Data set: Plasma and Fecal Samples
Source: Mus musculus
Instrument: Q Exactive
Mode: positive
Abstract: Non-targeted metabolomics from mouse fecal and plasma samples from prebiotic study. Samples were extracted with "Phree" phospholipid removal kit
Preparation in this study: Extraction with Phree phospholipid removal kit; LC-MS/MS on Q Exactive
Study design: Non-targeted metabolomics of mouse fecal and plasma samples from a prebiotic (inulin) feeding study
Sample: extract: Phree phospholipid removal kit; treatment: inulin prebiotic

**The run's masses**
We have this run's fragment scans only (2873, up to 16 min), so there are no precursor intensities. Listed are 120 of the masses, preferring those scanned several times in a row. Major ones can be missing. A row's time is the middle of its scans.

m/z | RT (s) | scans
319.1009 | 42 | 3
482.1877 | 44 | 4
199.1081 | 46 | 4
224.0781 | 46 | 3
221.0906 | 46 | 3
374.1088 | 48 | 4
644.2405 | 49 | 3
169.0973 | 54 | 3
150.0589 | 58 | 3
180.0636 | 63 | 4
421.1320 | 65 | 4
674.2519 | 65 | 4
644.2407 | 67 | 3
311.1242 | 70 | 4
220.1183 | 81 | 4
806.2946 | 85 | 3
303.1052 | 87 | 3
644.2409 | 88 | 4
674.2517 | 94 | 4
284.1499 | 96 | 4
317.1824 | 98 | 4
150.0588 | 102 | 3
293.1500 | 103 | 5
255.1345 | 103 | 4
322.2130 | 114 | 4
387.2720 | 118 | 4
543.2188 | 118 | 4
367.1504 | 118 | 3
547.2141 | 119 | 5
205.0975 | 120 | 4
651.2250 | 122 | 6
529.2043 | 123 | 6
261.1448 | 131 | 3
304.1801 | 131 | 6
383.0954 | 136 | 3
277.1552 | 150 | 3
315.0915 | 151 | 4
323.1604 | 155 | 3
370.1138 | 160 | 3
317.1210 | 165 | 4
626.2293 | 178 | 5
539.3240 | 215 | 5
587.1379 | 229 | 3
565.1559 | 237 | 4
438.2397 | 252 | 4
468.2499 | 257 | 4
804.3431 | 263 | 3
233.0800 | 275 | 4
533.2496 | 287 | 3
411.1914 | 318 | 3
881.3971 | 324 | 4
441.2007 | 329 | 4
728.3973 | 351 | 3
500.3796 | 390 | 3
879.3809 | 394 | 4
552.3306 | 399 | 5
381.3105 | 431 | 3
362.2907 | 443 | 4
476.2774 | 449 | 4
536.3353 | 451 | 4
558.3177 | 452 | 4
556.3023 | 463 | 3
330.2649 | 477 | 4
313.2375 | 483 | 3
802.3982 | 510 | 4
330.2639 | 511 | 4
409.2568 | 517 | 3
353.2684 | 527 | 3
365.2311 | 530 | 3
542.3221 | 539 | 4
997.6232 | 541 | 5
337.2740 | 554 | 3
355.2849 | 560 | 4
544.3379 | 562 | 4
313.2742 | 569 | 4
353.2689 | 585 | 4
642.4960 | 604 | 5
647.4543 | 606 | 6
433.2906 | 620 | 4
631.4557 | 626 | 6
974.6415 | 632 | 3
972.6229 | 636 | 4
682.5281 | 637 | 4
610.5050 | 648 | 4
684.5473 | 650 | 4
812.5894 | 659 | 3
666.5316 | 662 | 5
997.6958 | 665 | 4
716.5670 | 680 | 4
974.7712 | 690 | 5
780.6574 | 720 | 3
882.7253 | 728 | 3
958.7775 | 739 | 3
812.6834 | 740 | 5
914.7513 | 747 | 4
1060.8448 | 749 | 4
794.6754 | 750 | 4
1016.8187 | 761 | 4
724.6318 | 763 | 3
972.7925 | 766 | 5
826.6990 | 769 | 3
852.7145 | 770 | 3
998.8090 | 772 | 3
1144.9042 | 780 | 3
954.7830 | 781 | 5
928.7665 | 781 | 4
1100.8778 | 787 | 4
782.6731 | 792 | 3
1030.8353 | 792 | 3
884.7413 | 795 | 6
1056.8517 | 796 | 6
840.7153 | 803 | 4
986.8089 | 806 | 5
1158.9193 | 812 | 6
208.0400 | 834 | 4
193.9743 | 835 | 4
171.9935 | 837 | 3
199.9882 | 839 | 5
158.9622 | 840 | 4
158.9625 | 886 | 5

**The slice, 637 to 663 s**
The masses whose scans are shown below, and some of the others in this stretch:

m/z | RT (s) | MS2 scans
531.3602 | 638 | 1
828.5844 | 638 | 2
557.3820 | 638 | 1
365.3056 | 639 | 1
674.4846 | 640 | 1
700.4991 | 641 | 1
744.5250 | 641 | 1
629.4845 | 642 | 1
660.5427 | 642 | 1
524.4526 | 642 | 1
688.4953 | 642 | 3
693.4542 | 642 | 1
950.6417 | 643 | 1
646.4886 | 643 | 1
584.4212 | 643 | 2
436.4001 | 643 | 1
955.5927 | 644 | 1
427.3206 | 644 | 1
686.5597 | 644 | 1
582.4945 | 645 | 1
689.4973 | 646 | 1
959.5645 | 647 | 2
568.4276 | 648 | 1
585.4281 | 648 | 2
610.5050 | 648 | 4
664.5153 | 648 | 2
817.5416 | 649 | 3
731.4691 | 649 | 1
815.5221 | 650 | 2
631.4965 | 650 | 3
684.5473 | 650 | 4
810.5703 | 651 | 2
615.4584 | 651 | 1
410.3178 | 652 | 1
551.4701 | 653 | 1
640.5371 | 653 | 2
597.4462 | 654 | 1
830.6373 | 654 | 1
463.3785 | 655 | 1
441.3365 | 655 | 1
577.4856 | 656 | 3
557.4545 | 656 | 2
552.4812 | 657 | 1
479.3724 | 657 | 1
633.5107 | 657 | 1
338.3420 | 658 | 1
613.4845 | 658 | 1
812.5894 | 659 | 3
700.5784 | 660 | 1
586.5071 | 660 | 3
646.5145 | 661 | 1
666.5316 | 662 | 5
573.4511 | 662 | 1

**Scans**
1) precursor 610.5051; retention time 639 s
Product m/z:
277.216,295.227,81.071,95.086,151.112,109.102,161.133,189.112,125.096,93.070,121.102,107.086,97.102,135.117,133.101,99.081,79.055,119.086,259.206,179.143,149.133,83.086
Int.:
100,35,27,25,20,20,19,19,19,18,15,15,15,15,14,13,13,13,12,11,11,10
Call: Assigned product ions: 295.227 C18H31O3+, 277.216 C18H29O2+. Likely formula C36H64O6 ([M+NH4]+, ion C36H68NO6+). Confidence 0.76.

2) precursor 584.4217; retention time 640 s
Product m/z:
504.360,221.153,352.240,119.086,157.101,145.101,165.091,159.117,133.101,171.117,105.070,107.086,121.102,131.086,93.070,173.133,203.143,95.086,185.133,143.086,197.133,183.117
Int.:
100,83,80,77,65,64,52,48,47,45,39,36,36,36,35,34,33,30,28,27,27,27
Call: Fragments with one fitting formula: 159.117 C12H15+, 157.101 C12H13+, 145.101 C11H13+, 133.101 C10H13+, 119.086 C9H11+. Tentative formulas, best first: C38H54N3O2+, score 0.13.

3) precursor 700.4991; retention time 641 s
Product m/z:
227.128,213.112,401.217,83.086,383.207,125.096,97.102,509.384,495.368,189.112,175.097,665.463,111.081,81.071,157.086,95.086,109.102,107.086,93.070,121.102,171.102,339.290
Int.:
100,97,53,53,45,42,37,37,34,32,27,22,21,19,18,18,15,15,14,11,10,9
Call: Losses from the precursor: H2O + NH3 to 665.463. Tentative formulas, best first: C38H70NO10+, score 0.76. Under C38H70NO10+: fragments: 401.217 C20H33O8+, 227.128 C12H19O4+, 213.112 C11H17O4+, 83.086 C6H11+.

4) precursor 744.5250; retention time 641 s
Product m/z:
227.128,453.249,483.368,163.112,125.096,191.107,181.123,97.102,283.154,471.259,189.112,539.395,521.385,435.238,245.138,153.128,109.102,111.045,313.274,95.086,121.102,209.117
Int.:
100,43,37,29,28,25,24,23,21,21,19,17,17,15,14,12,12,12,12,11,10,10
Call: Peaks explained: 483.368 C28H51O6+, 227.128 C12H19O4+, 191.107 C12H15O2+, 181.123 C11H17O2+, 163.112 C11H15O+, 125.096 C8H13O+. Tentative composition C40H74NO11+.

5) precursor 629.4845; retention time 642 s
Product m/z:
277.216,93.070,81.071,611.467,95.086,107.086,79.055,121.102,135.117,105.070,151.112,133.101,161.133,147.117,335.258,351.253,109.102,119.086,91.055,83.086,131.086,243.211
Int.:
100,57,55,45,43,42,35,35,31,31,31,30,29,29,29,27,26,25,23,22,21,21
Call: Fragments with one fitting formula: 107.086 C8H11+, 95.086 C7H11+, 93.070 C7H9+, 81.071 C6H9+, 79.055 C6H7+.

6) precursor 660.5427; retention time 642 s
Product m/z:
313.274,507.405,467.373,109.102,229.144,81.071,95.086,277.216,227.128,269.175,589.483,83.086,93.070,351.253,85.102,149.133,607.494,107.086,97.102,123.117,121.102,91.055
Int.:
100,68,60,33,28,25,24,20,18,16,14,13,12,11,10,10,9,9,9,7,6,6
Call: Fragments with one fitting formula: 109.102 C8H13+, 95.086 C7H11+, 93.070 C7H9+, 83.086 C6H11+, 81.071 C6H9+.

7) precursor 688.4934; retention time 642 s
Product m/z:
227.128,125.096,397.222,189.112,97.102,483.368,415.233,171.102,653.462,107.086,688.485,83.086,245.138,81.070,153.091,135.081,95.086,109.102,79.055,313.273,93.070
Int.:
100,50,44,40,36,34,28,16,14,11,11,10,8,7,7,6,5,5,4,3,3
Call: Tentative formulas, best first: C37H71NO8P+, score 0.62. The first would be C37H70NO8P as [M+H]+. Under C37H71NO8P+: fragments: 227.128 C12H19O4+, 189.112 C9H17O4+, 125.096 C8H13O+, 97.102 C7H13+.

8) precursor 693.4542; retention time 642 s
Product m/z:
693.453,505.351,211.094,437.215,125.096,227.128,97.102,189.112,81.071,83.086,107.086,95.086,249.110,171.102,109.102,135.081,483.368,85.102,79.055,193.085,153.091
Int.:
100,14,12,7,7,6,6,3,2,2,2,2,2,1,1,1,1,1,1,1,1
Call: Fragments: 505.351 C28H50NaO6+, 437.215 C21H34NaO8+, 211.094 C9H16NaO4+. Tentative composition C37H66NaO10+.

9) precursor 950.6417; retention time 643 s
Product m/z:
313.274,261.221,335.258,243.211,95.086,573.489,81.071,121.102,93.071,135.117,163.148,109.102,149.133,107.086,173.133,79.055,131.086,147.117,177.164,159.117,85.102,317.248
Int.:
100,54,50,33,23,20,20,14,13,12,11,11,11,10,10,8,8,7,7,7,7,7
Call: Fragments with one fitting formula: 135.117 C10H15+, 121.102 C9H13+, 95.086 C7H11+, 93.071 C7H9+, 81.071 C6H9+.

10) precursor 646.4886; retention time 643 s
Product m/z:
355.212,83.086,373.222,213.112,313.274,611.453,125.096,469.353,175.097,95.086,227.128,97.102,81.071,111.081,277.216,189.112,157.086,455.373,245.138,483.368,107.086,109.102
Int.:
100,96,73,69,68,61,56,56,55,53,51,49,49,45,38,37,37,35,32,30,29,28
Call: Losses from the precursor: H2O + NH3 to 611.453. Fragment formulas: 611.453 C35H63O8+, 373.222 C19H33O7+, 355.212 C19H31O6+, 313.274 C19H37O3+, 213.112 C11H17O4+, 83.086 C6H11+. Tentative composition C35H68NO9+.

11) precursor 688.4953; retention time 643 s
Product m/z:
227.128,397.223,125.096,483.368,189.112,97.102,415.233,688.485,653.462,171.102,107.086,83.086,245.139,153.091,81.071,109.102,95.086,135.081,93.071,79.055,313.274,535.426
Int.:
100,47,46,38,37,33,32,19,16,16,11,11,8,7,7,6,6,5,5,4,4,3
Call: Fragment formulas: 483.368 C28H51O6+, 227.128 C12H19O4+, 125.096 C8H13O+. Tentative composition C37H70NO10+.

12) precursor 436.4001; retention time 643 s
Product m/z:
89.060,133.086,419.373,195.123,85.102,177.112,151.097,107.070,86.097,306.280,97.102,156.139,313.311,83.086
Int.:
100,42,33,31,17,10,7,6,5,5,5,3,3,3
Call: Losses from the precursor: NH3 to 419.373. Assigned ions: 419.373 C24H51O5+, 195.123 C8H19O5+, 151.097 C6H15O4+, 107.070 C4H11O3+, 97.102 C7H13+, 85.102 C6H13+. Likely 2-[2-[2-(2-hexadecoxyethoxy)ethoxy]ethoxy]ethanol, CCCCCCCCCCCCCCCCOCCOCCOCCOCCO or a close isomer (C24H50O5, [M+NH4]+). Confidence 0.72.

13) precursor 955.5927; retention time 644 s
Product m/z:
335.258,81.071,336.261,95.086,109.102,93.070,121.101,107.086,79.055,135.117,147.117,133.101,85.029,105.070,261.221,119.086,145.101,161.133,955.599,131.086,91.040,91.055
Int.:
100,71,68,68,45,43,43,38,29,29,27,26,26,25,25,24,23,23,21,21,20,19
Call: Fragments with one fitting formula: 121.101 C9H13+, 109.102 C8H13+, 95.086 C7H11+, 93.070 C7H9+, 81.071 C6H9+.

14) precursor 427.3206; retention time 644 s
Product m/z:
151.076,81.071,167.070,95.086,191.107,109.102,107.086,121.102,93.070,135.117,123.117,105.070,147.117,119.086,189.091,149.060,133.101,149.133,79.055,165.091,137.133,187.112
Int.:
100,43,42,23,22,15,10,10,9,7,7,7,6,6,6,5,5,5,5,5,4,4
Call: Assigned ions: 167.070 C9H11O3+, 151.076 C9H11O2+, 81.071 C6H9+. Ion formula C28H43O3+; adduct and structure open. Confidence 1.00.
Structure candidates for C28H42O3 [M+H]+, most likely first: 13'-Hydroxy-gamma-tocotrienol, CC(=CCCC(C)=CCCC(C)=CCCC1(C)CCc2cc(O)c(C)c(C)c2O1)CO 19%; none of these 81%

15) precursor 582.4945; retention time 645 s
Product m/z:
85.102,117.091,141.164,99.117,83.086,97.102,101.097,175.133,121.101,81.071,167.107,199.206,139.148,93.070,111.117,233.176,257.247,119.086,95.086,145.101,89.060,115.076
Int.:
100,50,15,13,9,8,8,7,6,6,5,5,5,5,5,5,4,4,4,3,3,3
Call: Fragments: 141.164 C10H21+, 117.091 C6H13O2+, 99.117 C7H15+, 97.102 C7H13+, 85.102 C6H13+, 83.086 C6H11+. Likely formula C31H64O8 ([M+NH4]+, ion C31H68NO8+). Confidence 0.94.
Structure candidates for C31H64O8 [M+NH4]+, most likely first: CCCCCCCCCCOCC(C)OCC(C)OCC(C)OCC(C)OCC(C)OCC(C)OCC(C)O (in silico) 12%; none of these 88%

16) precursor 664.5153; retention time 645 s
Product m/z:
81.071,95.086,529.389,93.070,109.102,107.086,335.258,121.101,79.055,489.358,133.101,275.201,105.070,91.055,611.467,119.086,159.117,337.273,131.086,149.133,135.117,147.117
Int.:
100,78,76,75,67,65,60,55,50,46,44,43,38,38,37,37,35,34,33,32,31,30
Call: Assigned product ions: 95.086 C7H11+, 93.070 C7H9+, 81.071 C6H9+. Tentative composition C39H70NO7+. Confidence 0.52.

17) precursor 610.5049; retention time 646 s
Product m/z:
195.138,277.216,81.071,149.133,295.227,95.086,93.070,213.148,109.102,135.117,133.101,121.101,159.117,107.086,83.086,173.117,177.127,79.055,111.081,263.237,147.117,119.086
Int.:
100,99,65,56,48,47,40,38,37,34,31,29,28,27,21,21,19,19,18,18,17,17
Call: Fragment formulas: 277.216 C18H29O2+, 195.138 C12H19O2+, 149.133 C11H17+, 81.071 C6H9+. Likely formula C36H64O6 ([M+NH4]+, ion C36H68NO6+). Confidence 0.76.

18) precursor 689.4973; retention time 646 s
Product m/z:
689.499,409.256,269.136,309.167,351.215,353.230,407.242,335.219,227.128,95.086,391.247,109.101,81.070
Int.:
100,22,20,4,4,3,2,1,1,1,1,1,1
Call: Tentative composition C39H70NaO8+. The call may need more than this one scan. Confidence 0.57.

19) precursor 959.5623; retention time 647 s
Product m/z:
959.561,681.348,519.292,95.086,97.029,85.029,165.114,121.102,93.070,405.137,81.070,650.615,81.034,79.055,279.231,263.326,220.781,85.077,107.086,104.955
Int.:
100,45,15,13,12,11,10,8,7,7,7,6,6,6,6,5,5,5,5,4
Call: Fragments with one fitting formula: 121.102 C9H13+, 97.029 C5H5O2+, 95.086 C7H11+, 93.070 C7H9+, 85.029 C4H5O2+.

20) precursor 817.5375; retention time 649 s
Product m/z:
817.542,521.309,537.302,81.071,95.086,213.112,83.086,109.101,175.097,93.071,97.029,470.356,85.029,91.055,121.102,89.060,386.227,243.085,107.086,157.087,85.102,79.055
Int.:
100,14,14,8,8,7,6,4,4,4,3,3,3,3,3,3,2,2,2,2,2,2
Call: Fragments with one fitting formula: 109.101 C8H13+, 95.086 C7H11+, 93.071 C7H9+, 83.086 C6H11+, 81.071 C6H9+.

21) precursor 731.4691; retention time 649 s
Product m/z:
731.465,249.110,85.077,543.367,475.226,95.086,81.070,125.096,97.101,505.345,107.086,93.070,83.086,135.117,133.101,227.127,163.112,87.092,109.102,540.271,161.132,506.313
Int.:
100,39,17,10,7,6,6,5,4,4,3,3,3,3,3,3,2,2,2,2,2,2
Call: Fragments with one fitting formula: 107.086 C8H11+, 97.101 C7H13+, 95.086 C7H11+, 85.077 C4H9N2+, 81.070 C6H9+.

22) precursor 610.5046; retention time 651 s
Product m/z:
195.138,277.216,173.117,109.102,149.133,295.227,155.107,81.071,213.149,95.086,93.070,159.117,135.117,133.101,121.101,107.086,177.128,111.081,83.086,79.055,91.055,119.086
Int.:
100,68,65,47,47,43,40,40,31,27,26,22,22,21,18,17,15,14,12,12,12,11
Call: Peaks explained: 295.227 C18H31O3+, 277.216 C18H29O2+, 195.138 C12H19O2+, 173.117 C9H17O3+, 149.133 C11H17+, 109.102 C8H13+. Likely formula C36H64O6 ([M+NH4]+, ion C36H68NO6+). Confidence 0.97.

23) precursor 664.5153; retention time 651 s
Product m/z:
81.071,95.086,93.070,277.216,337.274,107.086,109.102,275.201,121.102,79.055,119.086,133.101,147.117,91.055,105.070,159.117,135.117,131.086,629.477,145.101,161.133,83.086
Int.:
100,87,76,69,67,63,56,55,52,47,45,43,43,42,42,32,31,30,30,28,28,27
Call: Losses from the precursor: H2O + NH3 to 629.477. Tentative formulas, best first: C39H70NO7+, score 0.84. The first would be C39H69NO7 as [M+H]+. Under C39H70NO7+: peaks explained: 337.274 C21H37O3+, 277.216 C18H29O2+, 107.086 C8H11+, 95.086 C7H11+, 93.070 C7H9+, 81.071 C6H9+. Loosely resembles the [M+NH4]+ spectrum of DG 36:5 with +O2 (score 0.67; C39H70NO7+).

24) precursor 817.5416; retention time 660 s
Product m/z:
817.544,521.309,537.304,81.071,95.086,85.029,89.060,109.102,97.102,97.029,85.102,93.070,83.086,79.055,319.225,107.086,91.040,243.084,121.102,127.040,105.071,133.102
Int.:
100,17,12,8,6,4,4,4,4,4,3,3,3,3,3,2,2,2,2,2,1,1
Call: Fragments with one fitting formula: 109.102 C8H13+, 95.086 C7H11+, 89.060 C4H9O2+, 85.029 C4H5O2+, 81.071 C6H9+. Often a marker: 89.060 (polyethylene glycol unit); isomers are possible.

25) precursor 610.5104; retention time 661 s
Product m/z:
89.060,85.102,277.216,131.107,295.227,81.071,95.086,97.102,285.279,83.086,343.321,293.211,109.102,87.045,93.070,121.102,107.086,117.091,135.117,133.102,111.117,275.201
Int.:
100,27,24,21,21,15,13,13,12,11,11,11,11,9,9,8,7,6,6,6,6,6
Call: Fragments with one fitting formula: 131.107 C7H15O2+, 95.086 C7H11+, 89.060 C4H9O2+, 85.102 C6H13+, 81.071 C6H9+. Often a marker: 89.060 (polyethylene glycol unit); isomers are possible.

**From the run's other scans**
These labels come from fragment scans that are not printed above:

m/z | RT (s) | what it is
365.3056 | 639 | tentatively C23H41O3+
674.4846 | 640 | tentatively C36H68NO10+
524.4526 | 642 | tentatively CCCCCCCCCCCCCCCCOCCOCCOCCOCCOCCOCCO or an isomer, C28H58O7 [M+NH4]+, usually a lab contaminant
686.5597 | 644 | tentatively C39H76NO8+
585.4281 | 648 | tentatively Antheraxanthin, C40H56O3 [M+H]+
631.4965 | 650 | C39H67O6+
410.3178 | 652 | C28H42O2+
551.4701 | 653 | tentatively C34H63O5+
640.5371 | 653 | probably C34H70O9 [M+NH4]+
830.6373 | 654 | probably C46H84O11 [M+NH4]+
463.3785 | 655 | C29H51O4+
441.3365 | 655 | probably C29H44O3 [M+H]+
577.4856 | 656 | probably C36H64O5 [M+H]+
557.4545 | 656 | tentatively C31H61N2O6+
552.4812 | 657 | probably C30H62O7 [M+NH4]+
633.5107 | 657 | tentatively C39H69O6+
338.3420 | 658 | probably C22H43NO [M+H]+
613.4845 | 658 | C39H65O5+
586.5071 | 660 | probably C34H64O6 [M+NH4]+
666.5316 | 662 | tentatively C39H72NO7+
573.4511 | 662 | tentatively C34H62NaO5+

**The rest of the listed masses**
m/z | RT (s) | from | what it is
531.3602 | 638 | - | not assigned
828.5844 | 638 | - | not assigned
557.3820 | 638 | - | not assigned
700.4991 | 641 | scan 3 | not assigned
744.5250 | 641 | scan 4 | tentatively C40H74NO11+
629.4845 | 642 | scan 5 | not assigned
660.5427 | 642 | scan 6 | not assigned
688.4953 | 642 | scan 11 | tentatively C37H70NO10+
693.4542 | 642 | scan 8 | tentatively C37H66NaO10+
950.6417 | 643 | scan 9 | not assigned
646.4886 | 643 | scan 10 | tentatively C35H68NO9+
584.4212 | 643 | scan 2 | not assigned
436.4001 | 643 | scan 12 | likely 2-[2-[2-(2-hexadecoxyethoxy)ethoxy]ethoxy]ethanol or an isomer, C24H50O5 [M+NH4]+, usually a lab contaminant
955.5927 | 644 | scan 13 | not assigned
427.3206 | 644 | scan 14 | C28H43O3+
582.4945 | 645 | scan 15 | probably C31H64O8 [M+NH4]+
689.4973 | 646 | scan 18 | tentatively C39H70NaO8+
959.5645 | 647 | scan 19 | not assigned
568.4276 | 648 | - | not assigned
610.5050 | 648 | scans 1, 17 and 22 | probably C36H64O6 [M+NH4]+
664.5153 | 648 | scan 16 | tentatively C39H70NO7+
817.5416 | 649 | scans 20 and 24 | not assigned
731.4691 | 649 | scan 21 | not assigned
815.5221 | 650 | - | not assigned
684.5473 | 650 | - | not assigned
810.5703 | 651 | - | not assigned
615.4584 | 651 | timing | probably [M+Na]+ of the molecule that gives 610.5050 (C36H64O6)
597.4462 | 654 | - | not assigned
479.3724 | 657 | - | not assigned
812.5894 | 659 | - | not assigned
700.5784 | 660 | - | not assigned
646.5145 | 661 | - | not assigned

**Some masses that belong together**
- At 648 s, 2 masses probably come from one molecule, C36H64O6: 610.5050 [M+NH4]+ and 615.4584 [M+Na]+.